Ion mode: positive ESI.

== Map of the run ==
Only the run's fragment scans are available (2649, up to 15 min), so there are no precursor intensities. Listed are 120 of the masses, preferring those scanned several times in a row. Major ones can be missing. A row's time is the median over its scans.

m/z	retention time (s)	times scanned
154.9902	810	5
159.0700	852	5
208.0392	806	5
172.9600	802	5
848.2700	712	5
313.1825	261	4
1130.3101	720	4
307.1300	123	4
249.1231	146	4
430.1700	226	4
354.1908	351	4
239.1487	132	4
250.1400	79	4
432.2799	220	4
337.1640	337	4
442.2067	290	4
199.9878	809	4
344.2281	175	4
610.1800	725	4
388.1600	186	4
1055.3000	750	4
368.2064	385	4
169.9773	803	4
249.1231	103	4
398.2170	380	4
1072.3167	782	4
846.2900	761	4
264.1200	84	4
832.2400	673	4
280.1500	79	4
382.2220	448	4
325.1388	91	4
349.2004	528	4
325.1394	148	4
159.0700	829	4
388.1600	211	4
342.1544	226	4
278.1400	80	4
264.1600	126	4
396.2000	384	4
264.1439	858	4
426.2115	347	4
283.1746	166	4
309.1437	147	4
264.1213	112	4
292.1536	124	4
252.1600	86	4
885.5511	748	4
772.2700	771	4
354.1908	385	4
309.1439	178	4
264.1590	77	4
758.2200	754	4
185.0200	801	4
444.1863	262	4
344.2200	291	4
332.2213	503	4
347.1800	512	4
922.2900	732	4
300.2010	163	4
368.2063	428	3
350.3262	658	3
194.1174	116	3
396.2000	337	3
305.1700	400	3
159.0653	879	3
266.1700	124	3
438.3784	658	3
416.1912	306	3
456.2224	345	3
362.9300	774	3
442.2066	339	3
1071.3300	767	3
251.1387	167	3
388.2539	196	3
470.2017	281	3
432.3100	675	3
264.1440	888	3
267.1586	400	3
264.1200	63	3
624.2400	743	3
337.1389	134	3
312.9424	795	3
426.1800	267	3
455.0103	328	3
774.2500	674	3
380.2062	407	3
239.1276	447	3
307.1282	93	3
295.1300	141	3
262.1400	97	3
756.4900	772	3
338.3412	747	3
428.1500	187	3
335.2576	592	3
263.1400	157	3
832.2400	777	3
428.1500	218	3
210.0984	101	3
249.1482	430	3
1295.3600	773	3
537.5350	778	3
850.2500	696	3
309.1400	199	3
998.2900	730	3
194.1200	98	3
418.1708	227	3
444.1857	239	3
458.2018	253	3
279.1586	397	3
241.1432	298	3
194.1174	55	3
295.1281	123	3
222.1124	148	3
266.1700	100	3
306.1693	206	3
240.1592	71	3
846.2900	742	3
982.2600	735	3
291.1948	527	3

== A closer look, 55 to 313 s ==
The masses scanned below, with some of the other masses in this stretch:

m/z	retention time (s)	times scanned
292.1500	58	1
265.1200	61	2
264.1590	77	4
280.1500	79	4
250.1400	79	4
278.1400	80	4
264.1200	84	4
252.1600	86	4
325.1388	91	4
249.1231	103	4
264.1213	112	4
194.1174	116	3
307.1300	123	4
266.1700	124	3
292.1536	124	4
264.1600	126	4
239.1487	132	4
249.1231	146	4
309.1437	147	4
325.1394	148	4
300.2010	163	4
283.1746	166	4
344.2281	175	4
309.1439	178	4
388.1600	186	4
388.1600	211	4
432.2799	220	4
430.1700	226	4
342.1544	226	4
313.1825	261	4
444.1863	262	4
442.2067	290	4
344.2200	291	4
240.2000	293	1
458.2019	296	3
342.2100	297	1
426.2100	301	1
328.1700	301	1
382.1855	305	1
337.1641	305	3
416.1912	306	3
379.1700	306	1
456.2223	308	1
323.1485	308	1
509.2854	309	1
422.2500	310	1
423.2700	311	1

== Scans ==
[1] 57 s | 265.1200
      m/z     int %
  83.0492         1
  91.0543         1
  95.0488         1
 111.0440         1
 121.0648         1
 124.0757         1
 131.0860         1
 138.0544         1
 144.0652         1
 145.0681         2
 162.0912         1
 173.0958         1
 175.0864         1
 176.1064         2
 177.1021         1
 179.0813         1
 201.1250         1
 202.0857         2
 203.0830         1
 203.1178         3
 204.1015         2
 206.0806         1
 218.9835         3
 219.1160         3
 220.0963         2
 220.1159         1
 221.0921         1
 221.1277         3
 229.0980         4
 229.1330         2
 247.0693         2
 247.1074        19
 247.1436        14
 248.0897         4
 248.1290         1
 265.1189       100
Losses from the precursor: 2 H2O to 229.0980. Fragments with one fitting formula: 144.0652 C6H10NO3+, 111.0440 C6H7O2+. No confident formula. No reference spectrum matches.

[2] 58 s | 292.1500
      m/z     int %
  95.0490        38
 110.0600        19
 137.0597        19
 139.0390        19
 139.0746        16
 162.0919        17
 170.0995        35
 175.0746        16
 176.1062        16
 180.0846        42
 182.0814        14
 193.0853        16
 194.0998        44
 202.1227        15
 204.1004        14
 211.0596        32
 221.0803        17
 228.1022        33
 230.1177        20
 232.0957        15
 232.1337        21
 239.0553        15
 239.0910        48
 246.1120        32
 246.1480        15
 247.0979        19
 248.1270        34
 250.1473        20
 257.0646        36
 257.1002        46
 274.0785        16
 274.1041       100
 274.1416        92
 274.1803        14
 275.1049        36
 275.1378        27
Fragments with one fitting formula: 139.0390 C7H7O3+, 137.0597 C8H9O2+, 110.0600 C6H8NO+, 95.0490 C6H7O+. No confident formula. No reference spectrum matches.

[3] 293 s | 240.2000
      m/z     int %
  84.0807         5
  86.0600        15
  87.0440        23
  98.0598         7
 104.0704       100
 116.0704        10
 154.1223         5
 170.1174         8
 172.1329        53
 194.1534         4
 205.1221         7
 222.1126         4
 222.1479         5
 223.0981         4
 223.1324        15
No confident formula. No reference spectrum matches.

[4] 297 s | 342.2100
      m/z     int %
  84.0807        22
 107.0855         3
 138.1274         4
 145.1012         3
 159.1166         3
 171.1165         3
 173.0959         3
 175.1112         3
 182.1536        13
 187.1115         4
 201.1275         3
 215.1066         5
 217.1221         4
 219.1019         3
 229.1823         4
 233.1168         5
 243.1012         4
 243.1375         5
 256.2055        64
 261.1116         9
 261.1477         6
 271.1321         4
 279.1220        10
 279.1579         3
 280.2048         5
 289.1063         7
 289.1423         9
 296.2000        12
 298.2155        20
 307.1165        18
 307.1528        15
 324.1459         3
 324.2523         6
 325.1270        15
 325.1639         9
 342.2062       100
Fragments with one fitting formula: 138.1274 C9H16N+, 84.0807 C5H10N+. Commonly read as 84.0807 (lysine or pipecolate immonium), though other structures fit. No confident formula. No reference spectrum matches.

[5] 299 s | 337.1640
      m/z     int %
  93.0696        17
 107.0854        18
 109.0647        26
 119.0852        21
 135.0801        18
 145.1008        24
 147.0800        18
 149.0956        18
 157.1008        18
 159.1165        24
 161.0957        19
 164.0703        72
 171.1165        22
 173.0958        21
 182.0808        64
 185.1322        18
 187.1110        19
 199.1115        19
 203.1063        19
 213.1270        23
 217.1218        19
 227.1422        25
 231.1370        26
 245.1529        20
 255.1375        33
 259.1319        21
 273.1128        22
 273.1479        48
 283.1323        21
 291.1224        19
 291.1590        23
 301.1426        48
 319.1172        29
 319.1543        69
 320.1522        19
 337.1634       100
C18H25O6+; most likely C18H24O6 as [M+H]+. No structure assigned. Estimated probability 0.92.
Peaks: 93.0696 C7H9+; 107.0854 C8H11+; 109.0647 C7H9O+; 119.0852 C9H11+; 135.0801 C9H11O+; 147.0800 C10H11O+; 149.0956 C10H13O+; 157.1008 C12H13+; 159.1165 C12H15+; 161.0957 C11H13O+; 171.1165 C13H15+; 173.0958 C12H13O+; 185.1322 C14H17+; 187.1110 C13H15O+; 199.1115 C14H15O+; 203.1063 C13H15O2+; 213.1270 C15H17O+; 217.1218 C14H17O2+; 227.1422 C16H19O+; 231.1370 C15H19O2+; 245.1529 C16H21O2+ loss of C2H4O4; 255.1375 C17H19O2+; 259.1319 C16H19O3+ loss of C2H6O3; 273.1479 C17H21O3+ loss of CH2O2 + H2O; 283.1323 C18H19O3+ loss of 3 H2O; 291.1224 C16H19O5+ loss of C2H6O; 291.1590 C17H23O4+ loss of CH2O2; 301.1426 C18H21O4+ loss of 2 H2O; 319.1543 C18H23O5+ loss of H2O; 337.1634 C18H25O6+ (precursor)

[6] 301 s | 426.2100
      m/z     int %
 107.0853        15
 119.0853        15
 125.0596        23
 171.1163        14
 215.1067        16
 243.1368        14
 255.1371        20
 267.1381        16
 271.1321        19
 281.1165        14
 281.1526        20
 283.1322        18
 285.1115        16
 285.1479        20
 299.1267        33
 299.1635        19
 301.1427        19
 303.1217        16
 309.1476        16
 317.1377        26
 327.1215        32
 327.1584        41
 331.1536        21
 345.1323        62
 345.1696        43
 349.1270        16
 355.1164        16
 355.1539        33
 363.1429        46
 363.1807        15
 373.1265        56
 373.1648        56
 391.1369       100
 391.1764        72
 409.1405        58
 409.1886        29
C21H32NO8+; most likely C21H28O8 as [M+NH4]+. No structure assigned. Estimated probability 0.94.
Peaks: 107.0853 C8H11+; 119.0853 C9H11+; 125.0596 C7H9O2+; 171.1163 C13H15+; 215.1067 C14H15O2+; 243.1368 C16H19O2+; 267.1381 C18H19O2+; 281.1165 C18H17O3+; 281.1526 C19H21O2+; 283.1322 C18H19O3+; 285.1479 C18H21O3+; 299.1267 C18H19O4+; 299.1635 C19H23O3+; 301.1427 C18H21O4+; 309.1476 C20H21O3+; 317.1377 C18H21O5+; 327.1215 C19H19O5+; 327.1584 C20H23O4+; 331.1536 C19H23O5+; 345.1323 C19H21O6+; 345.1696 C20H25O5+; 349.1270 C18H21O7+; 355.1539 C21H23O5+; 363.1429 C19H23O7+; 363.1807 C20H27O6+ loss of CH5NO2; 373.1648 C21H25O6+ loss of 2 H2O + NH3

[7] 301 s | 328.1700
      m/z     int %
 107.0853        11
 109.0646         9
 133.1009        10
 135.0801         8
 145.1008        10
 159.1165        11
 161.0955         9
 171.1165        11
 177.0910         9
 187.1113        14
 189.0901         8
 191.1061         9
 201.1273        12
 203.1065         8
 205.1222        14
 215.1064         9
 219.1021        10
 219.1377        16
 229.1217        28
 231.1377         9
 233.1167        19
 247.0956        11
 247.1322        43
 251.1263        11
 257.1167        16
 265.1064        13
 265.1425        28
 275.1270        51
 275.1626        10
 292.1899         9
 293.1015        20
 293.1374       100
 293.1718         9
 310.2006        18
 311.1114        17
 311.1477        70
Fragments with one fitting formula: 161.0955 C11H13O+, 159.1165 C12H15+, 135.0801 C9H11O+, 109.0646 C7H9O+, 107.0853 C8H11+. No confident formula. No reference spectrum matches.

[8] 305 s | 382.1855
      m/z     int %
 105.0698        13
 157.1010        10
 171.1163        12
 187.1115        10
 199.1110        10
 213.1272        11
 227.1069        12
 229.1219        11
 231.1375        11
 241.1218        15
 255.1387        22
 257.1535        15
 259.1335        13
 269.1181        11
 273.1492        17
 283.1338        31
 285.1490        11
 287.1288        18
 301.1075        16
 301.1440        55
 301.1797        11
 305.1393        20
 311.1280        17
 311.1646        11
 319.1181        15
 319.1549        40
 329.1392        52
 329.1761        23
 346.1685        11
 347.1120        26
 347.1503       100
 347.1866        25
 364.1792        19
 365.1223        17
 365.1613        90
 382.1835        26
C19H28NO7+; most likely C19H24O7 as [M+NH4]+. No structure assigned.

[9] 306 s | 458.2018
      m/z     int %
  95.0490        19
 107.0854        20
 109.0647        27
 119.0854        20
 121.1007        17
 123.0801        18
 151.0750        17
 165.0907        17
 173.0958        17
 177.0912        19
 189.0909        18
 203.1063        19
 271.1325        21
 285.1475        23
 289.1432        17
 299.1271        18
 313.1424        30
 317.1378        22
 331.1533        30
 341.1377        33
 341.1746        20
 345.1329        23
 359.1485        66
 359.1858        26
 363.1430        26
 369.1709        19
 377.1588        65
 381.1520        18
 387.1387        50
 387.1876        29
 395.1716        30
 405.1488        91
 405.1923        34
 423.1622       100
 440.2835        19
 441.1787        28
Composition C21H32NO10+; not identified further. Estimated probability 1.00.
Peaks: 95.0490 C6H7O+; 107.0854 C8H11+; 109.0647 C7H9O+; 119.0854 C9H11+; 123.0801 C8H11O+; 151.0750 C9H11O2+; 165.0907 C10H13O2+; 173.0958 C12H13O+; 177.0912 C11H13O2+; 189.0909 C12H13O2+; 203.1063 C13H15O2+; 285.1475 C18H21O3+; 289.1432 C17H21O4+; 299.1271 C18H19O4+; 313.1424 C19H21O4+; 317.1378 C18H21O5+; 331.1533 C19H23O5+; 341.1377 C20H21O5+; 345.1329 C19H21O6+; 359.1485 C20H23O6+; 363.1430 C19H23O7+; 377.1588 C20H25O7+; 387.1876 C18H29NO8+•

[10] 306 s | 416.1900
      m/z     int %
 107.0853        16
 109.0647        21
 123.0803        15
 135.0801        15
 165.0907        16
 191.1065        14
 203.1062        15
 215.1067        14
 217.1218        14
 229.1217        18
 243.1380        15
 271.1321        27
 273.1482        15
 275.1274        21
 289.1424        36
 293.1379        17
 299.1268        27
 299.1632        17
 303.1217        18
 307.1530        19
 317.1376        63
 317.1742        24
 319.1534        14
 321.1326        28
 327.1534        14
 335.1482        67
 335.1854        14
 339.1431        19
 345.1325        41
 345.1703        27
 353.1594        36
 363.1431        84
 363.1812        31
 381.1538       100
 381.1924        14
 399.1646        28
C19H30NO9+; most likely C19H26O9 as [M+NH4]+. No structure assigned. Estimated probability 0.89.
Peaks: 107.0853 C8H11+; 109.0647 C7H9O+; 123.0803 C8H11O+; 135.0801 C9H11O+; 165.0907 C10H13O2+; 191.1065 C12H15O2+; 203.1062 C13H15O2+; 215.1067 C14H15O2+; 217.1218 C14H17O2+; 243.1380 C16H19O2+; 271.1321 C17H19O3+; 273.1482 C17H21O3+; 275.1274 C16H19O4+; 289.1424 C17H21O4+; 293.1379 C16H21O5+; 299.1268 C18H19O4+; 303.1217 C17H19O5+; 307.1530 C17H23O5+; 317.1376 C18H21O5+; 319.1534 C18H23O5+; 321.1326 C17H21O6+; 335.1482 C18H23O6+; 339.1431 C17H23O7+ loss of C2H7NO2; 345.1325 C19H21O6+; 353.1594 C18H25O7+ loss of CH5NO2; 363.1431 C19H23O7+ loss of 2 H2O + NH3; 381.1538 C19H25O8+ loss of H2O + NH3; 399.1646 C19H27O9+ loss of NH3

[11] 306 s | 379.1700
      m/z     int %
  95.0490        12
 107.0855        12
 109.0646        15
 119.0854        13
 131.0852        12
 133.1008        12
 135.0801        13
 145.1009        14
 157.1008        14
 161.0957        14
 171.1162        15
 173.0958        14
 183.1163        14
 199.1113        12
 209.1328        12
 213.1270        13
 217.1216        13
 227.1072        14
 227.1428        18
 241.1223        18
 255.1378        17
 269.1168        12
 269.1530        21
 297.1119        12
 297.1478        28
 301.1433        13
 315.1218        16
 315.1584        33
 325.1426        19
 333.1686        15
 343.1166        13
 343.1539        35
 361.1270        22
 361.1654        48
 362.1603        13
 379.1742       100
Likely calcium adduct ion: CaC15H33NO5S+. Estimated probability 0.60.

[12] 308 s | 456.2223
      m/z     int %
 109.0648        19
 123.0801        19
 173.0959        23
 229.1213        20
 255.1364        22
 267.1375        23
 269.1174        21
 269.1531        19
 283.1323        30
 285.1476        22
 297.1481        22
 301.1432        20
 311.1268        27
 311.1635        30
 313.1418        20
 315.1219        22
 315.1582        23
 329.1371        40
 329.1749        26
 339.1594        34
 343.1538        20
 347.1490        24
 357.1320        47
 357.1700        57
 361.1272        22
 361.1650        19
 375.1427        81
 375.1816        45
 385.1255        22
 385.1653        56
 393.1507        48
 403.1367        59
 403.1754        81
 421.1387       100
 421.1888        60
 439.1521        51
C22H34NO9+; most likely C22H30O9 as [M+NH4]+. No structure assigned. Estimated probability 0.94.
Peaks: 109.0648 C7H9O+; 123.0801 C8H11O+; 173.0959 C12H13O+; 229.1213 C15H17O2+; 297.1481 C19H21O3+; 311.1268 C19H19O4+; 311.1635 C20H23O3+; 315.1582 C19H23O4+; 329.1371 C19H21O5+; 329.1749 C20H25O4+; 339.1594 C21H23O4+; 343.1538 C20H23O5+; 347.1490 C19H23O6+; 357.1320 C20H21O6+; 357.1700 C21H25O5+; 361.1272 C19H21O7+; 361.1650 C20H25O6+; 375.1427 C20H23O7+; 403.1754 C22H27O7+ loss of 2 H2O + NH3

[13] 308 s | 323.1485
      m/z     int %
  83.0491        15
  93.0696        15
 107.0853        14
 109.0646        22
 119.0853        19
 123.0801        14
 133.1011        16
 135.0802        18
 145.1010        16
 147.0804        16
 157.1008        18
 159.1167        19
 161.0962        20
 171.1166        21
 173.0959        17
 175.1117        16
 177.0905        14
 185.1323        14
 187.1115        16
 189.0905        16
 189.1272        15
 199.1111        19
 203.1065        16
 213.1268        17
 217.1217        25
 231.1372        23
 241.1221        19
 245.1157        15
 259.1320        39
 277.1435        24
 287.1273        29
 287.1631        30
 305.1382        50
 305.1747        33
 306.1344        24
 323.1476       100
C17H23O6+; most likely C17H22O6 as [M+H]+. No structure assigned. Estimated probability 0.89.
Peaks: 83.0491 C5H7O+; 93.0696 C7H9+; 107.0853 C8H11+; 109.0646 C7H9O+; 119.0853 C9H11+; 123.0801 C8H11O+; 135.0802 C9H11O+; 147.0804 C10H11O+; 157.1008 C12H13+; 159.1167 C12H15+; 161.0962 C11H13O+; 171.1166 C13H15+; 173.0959 C12H13O+; 175.1117 C12H15O+; 177.0905 C11H13O2+; 185.1323 C14H17+; 187.1115 C13H15O+; 189.0905 C12H13O2+; 189.1272 C13H17O+; 199.1111 C14H15O+; 203.1065 C13H15O2+; 213.1268 C15H17O+; 217.1217 C14H17O2+; 231.1372 C15H19O2+ loss of C2H4O4; 241.1221 C16H17O2+; 259.1320 C16H19O3+ loss of CH2O2 + H2O; 277.1435 C16H21O4+ loss of CH2O2; 287.1273 C17H19O4+ loss of 2 H2O; 305.1382 C17H21O5+ loss of H2O; 323.1476 C17H23O6+ (precursor)

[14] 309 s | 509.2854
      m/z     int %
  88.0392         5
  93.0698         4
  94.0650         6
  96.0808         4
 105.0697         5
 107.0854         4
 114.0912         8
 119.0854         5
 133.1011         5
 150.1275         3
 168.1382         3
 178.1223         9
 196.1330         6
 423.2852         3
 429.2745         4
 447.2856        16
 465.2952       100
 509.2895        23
Best ion formula, uncertain: C26H41N2O8+. Estimated probability 0.65.
Peaks: 88.0392 C3H6NO2+; 93.0698 C7H9+; 94.0650 C6H8N+; 105.0697 C8H9+; 107.0854 C8H11+; 114.0912 C6H12NO+; 119.0854 C9H11+; 178.1223 C11H16NO+; 196.1330 C11H18NO2+; 429.2745 C25H37N2O4+ loss of CH4O4; 447.2856 C25H39N2O5+ loss of CH2O3; 465.2952 C25H41N2O6+ loss of CO2; 509.2895 C26H41N2O8+ (precursor)

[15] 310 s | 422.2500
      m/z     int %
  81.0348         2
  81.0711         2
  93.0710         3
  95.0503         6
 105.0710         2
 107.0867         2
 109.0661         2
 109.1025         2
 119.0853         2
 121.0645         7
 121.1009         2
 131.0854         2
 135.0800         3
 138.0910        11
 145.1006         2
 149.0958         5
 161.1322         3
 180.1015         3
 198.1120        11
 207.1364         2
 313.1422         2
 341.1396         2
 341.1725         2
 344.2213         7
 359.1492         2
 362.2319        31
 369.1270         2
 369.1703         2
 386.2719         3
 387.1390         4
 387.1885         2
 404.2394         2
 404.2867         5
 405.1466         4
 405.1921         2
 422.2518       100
Fragments with one fitting formula: 161.1322 C12H17+, 149.0958 C10H13O+, 138.0910 C8H12NO+, 135.0800 C9H11O+, 131.0854 C10H11+, 121.0645 C8H9O+, 119.0853 C9H11+. No confident formula. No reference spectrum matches.

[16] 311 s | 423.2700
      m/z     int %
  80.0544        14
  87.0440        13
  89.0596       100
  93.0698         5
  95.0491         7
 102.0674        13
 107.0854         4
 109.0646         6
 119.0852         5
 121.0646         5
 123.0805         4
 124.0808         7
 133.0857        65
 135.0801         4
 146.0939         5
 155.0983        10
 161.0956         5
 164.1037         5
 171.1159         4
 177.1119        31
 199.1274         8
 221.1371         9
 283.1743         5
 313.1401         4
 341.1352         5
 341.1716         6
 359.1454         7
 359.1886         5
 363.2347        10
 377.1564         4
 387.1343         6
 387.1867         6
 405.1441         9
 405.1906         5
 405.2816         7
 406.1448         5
Fragments with one fitting formula: 121.0646 C8H9O+, 119.0852 C9H11+, 109.0646 C7H9O+, 95.0491 C6H7O+, 93.0698 C7H9+, 89.0596 C4H9O2+, 87.0440 C4H7O2+. Commonly read as 89.0596 (polyethylene glycol unit), though other structures fit. No confident formula. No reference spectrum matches.

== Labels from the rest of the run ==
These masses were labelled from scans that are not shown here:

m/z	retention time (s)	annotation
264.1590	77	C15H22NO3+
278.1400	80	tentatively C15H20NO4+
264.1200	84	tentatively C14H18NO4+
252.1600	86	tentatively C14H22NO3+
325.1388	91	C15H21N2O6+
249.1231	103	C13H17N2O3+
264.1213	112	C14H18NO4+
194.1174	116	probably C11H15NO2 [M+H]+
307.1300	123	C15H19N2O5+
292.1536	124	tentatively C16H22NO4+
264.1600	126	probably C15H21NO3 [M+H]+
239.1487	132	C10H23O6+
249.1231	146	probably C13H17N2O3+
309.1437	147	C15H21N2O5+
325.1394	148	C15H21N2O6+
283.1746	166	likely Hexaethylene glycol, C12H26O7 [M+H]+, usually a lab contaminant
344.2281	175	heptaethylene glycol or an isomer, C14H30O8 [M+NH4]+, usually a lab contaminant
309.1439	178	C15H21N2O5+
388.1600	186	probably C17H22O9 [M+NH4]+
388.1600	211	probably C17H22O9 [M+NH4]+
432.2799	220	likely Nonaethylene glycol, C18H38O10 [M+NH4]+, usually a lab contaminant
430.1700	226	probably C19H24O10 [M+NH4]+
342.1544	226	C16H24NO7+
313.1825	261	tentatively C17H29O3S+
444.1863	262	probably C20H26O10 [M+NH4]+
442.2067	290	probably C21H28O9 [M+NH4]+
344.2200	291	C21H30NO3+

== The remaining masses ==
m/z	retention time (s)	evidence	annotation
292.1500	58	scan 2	unknown
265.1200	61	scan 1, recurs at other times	unknown (perhaps background, or a peak's tail)
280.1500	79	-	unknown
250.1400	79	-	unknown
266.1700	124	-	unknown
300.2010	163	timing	probably [M+NH4]+ of the molecule that gives 283.1746 (likely Hexaethylene glycol), usually a lab contaminant
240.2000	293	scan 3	unknown
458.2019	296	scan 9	C21H32NO10+
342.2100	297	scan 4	unknown
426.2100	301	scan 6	probably C21H28O8 [M+NH4]+
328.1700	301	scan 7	unknown
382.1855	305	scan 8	probably C19H24O7 [M+NH4]+
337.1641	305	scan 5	probably C18H24O6 [M+H]+
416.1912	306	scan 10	probably C19H26O9 [M+NH4]+
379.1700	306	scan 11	probably a calcium adduct ion
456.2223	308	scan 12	probably C22H30O9 [M+NH4]+
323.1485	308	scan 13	probably C17H22O6 [M+H]+
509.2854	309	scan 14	tentatively C26H41N2O8+
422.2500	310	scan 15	unknown
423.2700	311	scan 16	unknown

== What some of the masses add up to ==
- At 166 s, 2 masses probably come from one molecule, likely Hexaethylene glycol (C12H26O7), usually a lab contaminant: 283.1746 [M+H]+ and 300.2010 [M+NH4]+.